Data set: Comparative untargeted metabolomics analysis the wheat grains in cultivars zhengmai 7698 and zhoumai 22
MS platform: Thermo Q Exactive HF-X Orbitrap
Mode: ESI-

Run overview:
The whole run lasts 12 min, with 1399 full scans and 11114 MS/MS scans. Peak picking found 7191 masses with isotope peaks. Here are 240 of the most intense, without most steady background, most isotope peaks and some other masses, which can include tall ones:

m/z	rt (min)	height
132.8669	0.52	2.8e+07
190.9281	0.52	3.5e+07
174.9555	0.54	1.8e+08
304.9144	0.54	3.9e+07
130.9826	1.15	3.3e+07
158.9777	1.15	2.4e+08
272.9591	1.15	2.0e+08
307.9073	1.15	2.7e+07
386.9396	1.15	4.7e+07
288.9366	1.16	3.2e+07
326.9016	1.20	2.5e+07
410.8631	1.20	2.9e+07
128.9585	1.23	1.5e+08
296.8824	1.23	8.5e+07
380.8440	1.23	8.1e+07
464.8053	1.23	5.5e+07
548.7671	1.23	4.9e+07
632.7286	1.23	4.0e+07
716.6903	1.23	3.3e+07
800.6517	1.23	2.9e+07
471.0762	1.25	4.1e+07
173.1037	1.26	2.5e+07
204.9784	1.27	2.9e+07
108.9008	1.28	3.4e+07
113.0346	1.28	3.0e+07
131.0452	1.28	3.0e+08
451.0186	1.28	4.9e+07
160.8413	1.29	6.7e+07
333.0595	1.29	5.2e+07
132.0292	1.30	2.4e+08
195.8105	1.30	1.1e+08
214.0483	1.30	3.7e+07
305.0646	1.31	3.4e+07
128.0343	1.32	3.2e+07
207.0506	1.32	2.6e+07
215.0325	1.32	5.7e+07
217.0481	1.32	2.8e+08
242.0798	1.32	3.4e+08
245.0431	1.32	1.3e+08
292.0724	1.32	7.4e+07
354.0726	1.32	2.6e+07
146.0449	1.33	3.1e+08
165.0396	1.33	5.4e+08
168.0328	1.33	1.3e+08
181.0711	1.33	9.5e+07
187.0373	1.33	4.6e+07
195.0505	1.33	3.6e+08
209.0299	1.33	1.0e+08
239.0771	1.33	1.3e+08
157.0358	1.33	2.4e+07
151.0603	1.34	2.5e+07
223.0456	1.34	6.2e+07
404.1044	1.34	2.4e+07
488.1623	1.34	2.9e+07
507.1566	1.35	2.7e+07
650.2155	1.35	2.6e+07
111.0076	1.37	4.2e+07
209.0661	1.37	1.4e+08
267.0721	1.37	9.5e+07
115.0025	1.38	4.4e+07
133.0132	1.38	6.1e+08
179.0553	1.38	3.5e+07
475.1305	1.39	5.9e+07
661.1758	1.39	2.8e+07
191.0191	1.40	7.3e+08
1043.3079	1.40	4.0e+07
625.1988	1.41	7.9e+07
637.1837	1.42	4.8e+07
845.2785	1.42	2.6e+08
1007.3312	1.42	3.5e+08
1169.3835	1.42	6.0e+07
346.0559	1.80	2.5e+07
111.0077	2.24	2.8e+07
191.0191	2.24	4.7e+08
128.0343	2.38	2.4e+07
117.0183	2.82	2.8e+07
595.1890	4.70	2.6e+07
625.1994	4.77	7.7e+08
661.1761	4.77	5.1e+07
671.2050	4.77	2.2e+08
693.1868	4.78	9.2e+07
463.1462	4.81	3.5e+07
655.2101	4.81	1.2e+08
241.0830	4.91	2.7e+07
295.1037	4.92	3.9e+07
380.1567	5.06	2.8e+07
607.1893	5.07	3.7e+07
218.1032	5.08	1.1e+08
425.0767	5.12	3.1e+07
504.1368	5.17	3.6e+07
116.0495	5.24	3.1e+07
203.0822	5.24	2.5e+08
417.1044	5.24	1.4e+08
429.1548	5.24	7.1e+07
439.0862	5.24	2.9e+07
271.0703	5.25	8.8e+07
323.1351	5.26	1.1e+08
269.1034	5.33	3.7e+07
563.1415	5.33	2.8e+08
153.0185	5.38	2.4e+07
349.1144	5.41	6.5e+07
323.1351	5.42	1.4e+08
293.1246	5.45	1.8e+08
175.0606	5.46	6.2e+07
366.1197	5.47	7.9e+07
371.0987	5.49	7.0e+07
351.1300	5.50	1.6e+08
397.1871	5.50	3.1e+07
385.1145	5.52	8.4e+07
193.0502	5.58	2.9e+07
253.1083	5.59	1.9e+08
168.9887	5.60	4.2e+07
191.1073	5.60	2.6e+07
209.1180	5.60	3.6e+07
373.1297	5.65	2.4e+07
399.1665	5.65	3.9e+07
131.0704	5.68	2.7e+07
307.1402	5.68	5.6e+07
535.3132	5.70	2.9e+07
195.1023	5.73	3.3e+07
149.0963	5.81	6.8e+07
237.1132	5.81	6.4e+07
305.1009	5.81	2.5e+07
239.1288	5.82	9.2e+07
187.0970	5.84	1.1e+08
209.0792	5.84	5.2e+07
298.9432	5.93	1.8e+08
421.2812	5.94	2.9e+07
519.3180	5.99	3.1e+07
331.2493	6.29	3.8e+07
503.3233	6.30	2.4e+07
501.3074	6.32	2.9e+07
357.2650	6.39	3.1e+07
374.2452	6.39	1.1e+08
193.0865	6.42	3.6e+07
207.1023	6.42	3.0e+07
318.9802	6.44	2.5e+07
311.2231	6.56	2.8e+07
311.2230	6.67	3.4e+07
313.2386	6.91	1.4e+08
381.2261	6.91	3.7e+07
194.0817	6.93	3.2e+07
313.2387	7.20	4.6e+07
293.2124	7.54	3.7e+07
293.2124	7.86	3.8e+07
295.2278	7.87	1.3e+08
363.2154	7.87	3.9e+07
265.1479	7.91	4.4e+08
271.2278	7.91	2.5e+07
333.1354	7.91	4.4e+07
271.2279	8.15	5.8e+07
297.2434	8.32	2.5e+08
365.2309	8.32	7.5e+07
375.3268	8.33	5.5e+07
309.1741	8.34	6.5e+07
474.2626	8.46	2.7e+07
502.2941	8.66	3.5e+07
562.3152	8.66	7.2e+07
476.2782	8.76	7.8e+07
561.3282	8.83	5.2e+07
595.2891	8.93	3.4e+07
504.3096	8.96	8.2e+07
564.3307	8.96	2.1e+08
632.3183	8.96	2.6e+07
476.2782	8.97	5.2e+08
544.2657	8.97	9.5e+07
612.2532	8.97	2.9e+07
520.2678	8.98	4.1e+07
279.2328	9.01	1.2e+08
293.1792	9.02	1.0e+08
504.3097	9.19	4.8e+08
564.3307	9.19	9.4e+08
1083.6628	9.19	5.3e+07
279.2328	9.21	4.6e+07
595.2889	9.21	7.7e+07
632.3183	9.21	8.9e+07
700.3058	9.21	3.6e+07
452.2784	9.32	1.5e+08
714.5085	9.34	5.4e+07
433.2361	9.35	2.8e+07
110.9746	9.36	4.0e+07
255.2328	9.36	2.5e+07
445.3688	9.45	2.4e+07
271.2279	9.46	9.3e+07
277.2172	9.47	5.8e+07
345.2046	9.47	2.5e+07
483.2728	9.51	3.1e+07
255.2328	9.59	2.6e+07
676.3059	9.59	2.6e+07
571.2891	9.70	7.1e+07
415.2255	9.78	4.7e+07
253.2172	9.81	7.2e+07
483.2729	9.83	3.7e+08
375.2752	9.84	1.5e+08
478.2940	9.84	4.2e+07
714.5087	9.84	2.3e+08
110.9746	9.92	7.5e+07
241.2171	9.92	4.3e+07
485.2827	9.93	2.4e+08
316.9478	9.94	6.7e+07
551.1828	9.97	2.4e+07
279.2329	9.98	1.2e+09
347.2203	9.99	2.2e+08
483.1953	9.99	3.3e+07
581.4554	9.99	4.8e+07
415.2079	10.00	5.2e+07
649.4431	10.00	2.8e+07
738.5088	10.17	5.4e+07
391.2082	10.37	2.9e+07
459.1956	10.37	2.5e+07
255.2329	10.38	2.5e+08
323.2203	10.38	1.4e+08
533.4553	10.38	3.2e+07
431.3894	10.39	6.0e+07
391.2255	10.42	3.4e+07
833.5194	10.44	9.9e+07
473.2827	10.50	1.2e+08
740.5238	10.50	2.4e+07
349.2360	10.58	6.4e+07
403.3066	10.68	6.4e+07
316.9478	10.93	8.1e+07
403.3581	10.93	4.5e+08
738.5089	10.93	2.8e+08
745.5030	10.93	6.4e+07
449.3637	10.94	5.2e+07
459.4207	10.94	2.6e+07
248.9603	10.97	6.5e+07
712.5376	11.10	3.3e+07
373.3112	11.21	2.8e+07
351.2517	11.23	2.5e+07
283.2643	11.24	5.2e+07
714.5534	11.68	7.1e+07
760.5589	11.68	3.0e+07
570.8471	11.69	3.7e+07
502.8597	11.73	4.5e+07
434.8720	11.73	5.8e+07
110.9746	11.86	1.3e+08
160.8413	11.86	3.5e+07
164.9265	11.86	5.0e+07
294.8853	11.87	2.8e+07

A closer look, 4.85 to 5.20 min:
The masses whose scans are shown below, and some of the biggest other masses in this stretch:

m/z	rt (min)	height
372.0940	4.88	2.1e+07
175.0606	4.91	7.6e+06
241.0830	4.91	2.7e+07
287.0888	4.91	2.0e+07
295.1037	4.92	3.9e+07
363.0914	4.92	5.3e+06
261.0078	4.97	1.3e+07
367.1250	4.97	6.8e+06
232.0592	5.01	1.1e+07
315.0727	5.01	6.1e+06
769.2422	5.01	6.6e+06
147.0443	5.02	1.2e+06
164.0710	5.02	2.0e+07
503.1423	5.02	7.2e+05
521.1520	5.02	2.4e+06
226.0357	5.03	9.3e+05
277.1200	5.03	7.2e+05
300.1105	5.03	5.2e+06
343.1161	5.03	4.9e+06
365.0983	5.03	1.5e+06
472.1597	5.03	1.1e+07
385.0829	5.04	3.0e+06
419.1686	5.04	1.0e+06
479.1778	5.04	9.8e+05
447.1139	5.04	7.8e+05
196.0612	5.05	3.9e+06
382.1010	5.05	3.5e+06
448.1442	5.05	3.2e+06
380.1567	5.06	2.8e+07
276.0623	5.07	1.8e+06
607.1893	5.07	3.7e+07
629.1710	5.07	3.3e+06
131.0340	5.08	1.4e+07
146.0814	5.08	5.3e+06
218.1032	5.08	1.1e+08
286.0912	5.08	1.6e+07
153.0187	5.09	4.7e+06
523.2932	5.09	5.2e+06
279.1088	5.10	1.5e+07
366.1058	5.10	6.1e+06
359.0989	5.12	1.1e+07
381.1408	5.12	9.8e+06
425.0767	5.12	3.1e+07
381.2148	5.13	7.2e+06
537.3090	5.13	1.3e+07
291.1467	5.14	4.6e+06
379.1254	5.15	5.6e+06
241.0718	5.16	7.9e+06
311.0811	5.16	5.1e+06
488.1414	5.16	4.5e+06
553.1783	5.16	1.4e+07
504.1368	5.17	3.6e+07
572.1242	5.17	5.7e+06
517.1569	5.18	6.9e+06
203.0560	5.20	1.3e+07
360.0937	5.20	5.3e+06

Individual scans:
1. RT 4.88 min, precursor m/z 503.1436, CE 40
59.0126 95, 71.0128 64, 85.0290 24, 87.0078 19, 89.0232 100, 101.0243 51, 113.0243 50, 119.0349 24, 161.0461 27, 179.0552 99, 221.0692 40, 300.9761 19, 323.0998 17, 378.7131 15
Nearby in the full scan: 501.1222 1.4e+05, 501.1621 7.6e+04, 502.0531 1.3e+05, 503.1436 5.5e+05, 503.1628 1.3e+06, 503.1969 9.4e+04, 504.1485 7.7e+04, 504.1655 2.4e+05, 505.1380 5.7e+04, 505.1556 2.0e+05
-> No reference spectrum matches. Tentative formulas, best first: C20H28N2O11P-, score 0.53. If C20H28N2O11P-: fragment formulas: 221.0692 C14H9N2O-, 179.0552 C6H11O6-, 119.0349 C4H7O4-, 113.0243 C5H5O3-, 101.0243 C4H5O3-, 89.0232 C3H5O3-, 87.0078 C3H3O3-, 85.0290 C4H5O2-, 71.0128 C3H3O2-, 59.0126 C2H3O2-. The spectrum may be mixed.

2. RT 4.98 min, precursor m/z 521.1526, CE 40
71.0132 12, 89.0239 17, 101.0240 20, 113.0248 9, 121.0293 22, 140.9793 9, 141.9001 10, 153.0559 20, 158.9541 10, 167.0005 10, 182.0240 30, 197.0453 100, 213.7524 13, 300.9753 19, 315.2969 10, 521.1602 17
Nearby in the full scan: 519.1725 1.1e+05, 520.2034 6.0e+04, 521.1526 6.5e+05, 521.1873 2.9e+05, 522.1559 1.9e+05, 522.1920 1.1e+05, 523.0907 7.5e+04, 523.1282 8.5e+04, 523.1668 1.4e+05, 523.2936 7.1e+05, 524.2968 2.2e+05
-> Tentative composition C21H29O15-. This scan alone may not settle the call.

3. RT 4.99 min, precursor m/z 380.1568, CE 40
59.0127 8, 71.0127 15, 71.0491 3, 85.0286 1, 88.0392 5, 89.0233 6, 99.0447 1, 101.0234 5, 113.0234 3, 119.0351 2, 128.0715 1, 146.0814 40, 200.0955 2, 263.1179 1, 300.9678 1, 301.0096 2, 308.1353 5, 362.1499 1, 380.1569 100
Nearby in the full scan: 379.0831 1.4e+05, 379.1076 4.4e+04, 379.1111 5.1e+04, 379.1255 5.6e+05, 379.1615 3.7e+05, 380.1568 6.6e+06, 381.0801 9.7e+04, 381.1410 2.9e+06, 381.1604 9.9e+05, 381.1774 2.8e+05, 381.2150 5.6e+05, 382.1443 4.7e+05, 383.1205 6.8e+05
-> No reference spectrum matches. No confident formula.

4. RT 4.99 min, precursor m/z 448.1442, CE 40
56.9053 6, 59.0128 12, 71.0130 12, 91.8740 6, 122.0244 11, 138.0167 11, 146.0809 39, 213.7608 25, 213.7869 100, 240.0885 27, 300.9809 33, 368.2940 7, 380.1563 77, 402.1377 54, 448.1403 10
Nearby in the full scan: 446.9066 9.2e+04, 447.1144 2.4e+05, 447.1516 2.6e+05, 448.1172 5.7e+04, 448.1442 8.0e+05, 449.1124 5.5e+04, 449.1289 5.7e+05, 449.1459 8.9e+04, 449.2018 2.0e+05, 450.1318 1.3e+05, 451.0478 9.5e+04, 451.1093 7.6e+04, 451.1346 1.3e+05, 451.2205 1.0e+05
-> Composition C16H27NNaO12-; not identified further. Another ion of the same compound would help confirm this.

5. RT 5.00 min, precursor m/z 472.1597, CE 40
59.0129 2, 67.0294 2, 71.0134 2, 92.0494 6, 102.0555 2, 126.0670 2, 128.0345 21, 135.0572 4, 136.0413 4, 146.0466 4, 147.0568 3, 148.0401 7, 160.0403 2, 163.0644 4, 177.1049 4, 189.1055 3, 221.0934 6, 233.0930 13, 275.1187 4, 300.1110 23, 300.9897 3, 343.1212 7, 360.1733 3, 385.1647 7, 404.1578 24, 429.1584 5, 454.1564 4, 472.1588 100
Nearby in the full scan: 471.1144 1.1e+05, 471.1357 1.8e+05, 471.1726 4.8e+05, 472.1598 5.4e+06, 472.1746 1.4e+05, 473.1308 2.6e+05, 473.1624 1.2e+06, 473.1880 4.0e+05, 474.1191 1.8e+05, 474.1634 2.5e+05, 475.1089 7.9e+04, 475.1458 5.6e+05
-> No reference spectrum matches. No confident formula.

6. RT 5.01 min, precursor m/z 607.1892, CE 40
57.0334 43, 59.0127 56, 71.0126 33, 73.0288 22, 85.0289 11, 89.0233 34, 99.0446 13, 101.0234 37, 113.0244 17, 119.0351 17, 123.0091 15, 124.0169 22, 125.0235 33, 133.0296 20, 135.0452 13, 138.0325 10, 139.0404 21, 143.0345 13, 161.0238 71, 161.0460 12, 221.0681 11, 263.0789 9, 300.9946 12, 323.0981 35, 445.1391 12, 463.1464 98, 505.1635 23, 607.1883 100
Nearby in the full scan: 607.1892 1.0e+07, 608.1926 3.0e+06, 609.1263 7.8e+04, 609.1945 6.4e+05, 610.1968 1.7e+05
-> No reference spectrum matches. No confident formula.

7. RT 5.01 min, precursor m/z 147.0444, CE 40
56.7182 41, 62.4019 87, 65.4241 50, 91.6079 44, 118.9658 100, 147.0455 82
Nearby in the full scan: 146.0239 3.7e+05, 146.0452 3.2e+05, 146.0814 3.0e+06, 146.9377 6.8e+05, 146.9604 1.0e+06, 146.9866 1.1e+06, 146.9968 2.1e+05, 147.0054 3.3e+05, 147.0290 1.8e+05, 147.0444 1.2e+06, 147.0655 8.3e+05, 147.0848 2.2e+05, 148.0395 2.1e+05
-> Tentative composition C9H7O2-. Possibly formed in the source. Much of the strong signal is not assigned to this ion. The spectrum may be mixed.

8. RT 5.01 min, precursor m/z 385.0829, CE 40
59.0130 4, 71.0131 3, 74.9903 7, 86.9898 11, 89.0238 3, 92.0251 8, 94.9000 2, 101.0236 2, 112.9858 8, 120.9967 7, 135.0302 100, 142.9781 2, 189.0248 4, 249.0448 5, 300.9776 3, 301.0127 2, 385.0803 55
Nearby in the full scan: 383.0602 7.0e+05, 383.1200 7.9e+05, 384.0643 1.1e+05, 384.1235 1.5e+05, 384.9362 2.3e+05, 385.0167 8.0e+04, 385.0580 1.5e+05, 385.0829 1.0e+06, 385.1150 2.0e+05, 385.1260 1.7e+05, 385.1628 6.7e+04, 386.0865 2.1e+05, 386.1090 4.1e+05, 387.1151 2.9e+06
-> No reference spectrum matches. Tentative formulas, best first: C14H17N4O7S-, score 0.25.

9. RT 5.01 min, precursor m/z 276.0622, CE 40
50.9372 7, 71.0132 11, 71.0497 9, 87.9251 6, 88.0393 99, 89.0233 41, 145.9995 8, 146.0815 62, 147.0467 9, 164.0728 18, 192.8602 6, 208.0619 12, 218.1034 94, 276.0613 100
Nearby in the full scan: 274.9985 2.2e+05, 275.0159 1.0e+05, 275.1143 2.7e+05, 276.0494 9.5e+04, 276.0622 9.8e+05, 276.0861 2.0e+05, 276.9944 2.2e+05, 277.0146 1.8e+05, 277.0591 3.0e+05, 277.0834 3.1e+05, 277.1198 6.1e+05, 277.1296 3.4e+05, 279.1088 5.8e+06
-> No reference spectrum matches. No confident formula.

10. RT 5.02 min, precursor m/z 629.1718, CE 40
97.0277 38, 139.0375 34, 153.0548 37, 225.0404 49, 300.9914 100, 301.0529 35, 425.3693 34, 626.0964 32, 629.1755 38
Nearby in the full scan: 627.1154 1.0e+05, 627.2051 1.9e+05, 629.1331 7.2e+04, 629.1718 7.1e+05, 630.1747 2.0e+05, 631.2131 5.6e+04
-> Tentative composition C25H34NaO17-. Another ion of the same compound would help confirm this.

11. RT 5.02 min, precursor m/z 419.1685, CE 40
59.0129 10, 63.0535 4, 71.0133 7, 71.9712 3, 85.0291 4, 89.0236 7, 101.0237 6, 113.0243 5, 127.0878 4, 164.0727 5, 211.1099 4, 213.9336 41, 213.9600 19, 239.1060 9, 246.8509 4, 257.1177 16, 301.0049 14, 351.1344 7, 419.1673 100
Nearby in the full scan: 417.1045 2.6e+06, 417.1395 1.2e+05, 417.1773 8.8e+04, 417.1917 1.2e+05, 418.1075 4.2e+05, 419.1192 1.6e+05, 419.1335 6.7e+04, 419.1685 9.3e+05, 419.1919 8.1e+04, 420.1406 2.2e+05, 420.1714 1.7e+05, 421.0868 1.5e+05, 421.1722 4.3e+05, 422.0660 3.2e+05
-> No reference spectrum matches. No confident formula.

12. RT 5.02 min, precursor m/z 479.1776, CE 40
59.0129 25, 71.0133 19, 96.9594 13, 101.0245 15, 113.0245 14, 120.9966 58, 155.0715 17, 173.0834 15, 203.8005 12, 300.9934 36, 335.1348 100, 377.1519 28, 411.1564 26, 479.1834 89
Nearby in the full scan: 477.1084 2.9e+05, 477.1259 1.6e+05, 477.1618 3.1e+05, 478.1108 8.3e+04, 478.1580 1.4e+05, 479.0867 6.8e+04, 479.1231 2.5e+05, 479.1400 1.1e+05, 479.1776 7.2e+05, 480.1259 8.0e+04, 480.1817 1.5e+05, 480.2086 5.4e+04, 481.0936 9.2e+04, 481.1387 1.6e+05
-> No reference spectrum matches. No confident formula. Precursor loses C12H20O10 to 155.0715.

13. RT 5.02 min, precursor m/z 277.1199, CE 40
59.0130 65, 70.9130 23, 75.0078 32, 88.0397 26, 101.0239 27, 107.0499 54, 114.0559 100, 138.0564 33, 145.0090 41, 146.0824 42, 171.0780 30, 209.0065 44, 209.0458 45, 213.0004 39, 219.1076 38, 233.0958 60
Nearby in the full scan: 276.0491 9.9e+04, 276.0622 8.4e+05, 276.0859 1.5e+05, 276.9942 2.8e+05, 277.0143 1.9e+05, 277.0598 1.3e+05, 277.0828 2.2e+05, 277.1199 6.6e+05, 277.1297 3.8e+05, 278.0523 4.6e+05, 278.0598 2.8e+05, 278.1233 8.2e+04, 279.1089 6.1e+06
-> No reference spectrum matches. No confident formula. The spectrum may be mixed.

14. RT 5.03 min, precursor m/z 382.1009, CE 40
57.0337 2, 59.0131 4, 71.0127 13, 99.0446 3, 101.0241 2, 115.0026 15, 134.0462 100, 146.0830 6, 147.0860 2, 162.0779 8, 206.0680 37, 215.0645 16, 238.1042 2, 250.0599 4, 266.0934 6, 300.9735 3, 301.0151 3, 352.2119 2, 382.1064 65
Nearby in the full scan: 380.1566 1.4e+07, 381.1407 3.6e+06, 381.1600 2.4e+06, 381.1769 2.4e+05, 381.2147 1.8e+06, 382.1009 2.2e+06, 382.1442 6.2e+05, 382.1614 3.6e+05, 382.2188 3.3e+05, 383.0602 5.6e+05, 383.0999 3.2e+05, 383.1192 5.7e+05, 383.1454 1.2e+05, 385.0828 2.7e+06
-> C14H17N5O8, seen as [M-H]-. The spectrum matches S-N6-succinyladenosine, O=C(O)CC(Nc1ncnc2c1ncn2C1OC(CO)C(O)C1O)C(=O)O (MSI level 2). Class: Nucleosides, nucleotides, and analogues > Purine nucleosides.
Fragment ions:
- m/z 71.0127 C3H3O2-
- m/z 115.0026 C4H3O4- (*C(CC(=O)O)C(=O)O)
- m/z 134.0462 C5H4N5- deprotonated adenine
- m/z 162.0779 C7H8N5-
- m/z 206.0680 C10H10N2O3-•

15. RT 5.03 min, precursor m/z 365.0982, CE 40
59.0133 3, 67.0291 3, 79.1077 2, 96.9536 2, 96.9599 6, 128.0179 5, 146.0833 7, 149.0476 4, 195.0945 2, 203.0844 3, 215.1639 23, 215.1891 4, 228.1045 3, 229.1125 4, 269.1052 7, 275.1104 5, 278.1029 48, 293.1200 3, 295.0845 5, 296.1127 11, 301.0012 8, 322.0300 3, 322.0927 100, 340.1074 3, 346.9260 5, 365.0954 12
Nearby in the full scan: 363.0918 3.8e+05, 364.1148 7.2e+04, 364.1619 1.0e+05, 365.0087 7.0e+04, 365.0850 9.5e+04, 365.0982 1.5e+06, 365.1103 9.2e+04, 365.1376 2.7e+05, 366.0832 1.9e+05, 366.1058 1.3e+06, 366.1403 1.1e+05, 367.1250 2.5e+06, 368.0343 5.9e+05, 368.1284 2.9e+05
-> Composition C15H14N6NaO4-; not identified further. Another ion of the same compound would help confirm this.

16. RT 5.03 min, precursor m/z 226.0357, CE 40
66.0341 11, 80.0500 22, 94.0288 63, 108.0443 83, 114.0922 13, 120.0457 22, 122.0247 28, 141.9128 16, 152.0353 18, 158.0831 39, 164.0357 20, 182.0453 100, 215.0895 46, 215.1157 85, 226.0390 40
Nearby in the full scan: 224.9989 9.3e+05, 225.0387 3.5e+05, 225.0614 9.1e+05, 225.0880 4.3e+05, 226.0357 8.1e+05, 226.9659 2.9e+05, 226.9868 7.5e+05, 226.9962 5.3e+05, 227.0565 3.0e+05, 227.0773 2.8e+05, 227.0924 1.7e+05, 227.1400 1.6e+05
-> Composition C9H8NO6-; not identified further. Confidence 0.94.
Fragment ions:
- m/z 66.0341 C4H4N- (C5H4O6 lost)
- m/z 80.0500 C5H6N- (C4H2O6 lost)
- m/z 94.0288 C5H4NO- (C4H4O5 lost)
- m/z 108.0443 C6H6NO- (C3H2O5 lost)
- m/z 122.0247 C6H4NO2- (C3H4O4 lost)
- m/z 182.0453 C8H8NO4- (CO2 lost)

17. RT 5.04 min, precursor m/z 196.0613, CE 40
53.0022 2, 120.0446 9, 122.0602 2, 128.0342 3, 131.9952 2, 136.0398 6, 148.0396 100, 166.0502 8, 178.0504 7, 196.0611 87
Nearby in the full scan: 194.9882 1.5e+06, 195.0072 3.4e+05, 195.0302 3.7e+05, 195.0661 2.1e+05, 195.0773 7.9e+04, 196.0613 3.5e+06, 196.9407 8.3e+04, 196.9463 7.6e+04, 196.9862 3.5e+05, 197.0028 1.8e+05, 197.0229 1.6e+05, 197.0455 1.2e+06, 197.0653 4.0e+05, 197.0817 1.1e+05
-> Likely formula C9H11NO4 ([M-H]-, ion C9H10NO4-). Confidence 0.84.
Fragment ions:
- m/z 120.0446 C7H6NO- (C2H4O3 lost)
- m/z 136.0398 C7H6NO2- (C2H4O2 lost)
- m/z 148.0396 C8H6NO2- (CH4O2 lost)
- m/z 166.0502 C8H8NO3- (CH2O lost)
- m/z 178.0504 C9H8NO3- (H2O lost)
- m/z 196.0611 C9H10NO4- precursor

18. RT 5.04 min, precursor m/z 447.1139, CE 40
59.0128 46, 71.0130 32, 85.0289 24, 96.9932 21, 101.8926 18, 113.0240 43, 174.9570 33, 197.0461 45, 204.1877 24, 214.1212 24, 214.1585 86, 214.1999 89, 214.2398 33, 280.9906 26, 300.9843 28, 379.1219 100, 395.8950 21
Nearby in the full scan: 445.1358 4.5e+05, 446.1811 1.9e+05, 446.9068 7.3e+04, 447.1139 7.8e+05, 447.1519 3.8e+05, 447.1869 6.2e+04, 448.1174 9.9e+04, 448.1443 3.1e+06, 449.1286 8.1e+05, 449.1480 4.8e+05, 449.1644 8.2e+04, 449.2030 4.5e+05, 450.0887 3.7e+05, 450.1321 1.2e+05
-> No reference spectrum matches. No confident formula.

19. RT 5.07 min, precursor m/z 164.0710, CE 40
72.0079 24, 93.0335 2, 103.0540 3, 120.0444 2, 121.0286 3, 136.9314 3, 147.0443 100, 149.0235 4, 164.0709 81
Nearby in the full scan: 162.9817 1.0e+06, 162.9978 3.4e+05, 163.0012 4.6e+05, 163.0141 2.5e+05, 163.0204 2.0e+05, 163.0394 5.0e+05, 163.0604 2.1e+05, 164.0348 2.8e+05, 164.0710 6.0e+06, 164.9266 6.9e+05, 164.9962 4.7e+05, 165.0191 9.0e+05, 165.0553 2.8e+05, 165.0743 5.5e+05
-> Composition C9H10NO2-; not identified further. Confidence 1.00.
Fragment ions:
- m/z 72.0079 C2H2NO2- (C7H8 lost)
- m/z 147.0443 C9H7O2- (NH3 lost)
- m/z 164.0709 C9H10NO2- precursor

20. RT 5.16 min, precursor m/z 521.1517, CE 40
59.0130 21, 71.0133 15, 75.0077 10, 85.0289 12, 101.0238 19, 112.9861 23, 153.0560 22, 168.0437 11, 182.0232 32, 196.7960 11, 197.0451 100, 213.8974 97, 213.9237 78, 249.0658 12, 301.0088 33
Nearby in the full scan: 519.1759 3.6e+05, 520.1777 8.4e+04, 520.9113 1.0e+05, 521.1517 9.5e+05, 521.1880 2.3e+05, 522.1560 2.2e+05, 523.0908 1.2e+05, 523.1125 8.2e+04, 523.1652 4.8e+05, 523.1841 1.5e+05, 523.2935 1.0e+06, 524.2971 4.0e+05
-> Tentative composition C21H29O15-.

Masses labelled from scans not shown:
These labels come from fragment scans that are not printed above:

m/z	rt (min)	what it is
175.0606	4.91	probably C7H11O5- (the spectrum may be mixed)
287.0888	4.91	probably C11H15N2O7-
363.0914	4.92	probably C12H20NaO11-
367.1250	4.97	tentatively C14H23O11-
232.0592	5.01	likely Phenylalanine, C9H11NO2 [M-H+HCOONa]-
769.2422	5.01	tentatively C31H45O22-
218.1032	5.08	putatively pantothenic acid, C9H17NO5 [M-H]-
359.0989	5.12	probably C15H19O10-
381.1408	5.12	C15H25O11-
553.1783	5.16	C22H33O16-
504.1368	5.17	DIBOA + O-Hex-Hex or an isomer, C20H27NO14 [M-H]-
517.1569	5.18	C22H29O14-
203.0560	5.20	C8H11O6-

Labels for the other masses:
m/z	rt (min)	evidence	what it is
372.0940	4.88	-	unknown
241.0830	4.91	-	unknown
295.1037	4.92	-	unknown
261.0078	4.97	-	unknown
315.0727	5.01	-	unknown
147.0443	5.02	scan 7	tentatively C9H7O2- (the spectrum may be mixed)
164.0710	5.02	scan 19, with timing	probably [M-H]- of the molecule that gives 232.0592 (likely Phenylalanine)
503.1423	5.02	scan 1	unknown
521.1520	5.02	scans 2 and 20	tentatively C21H29O15-
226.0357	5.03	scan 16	C9H8NO6-
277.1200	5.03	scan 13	unknown
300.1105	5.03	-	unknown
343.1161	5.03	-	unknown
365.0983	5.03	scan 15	probably C15H14N6NaO4-
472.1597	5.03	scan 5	unknown
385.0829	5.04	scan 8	unknown
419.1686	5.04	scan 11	unknown
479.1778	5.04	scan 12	unknown
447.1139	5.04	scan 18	unknown
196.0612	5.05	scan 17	probably C9H11NO4 [M-H]-
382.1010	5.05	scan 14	putatively S-N6-succinyladenosine, C14H17N5O8 [M-H]-
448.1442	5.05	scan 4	probably C16H27NNaO12-
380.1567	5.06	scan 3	unknown
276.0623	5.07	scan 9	unknown
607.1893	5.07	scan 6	unknown
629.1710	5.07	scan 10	tentatively C25H34NaO17-
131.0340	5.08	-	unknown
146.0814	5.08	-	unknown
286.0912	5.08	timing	probably [M-H+HCOONa]- of the molecule that gives 218.1032 (putatively pantothenic acid)
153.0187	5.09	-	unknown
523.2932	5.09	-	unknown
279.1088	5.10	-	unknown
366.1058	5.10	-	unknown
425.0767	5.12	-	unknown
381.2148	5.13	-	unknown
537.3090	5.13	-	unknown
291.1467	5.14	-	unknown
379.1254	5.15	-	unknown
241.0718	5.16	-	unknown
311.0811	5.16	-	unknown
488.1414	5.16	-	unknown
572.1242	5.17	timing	probably [M-H+HCOONa]- of the molecule that gives 504.1368 (DIBOA + O-Hex-Hex or an isomer)
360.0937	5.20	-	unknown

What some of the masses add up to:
- At 5.01 min, 2 masses probably come from one molecule, likely Phenylalanine (C9H11NO2): 232.0592 [M-H+HCOONa]- and 164.0710 [M-H]-.
- At 5.08 min, 2 masses probably come from one molecule, putatively pantothenic acid (C9H17NO5): 218.1032 [M-H]- and 286.0912 [M-H+HCOONa]-.
- At 5.17 min, 2 masses probably come from one molecule, DIBOA + O-Hex-Hex or an isomer (C20H27NO14): 504.1368 [M-H]- and 572.1242 [M-H+HCOONa]-.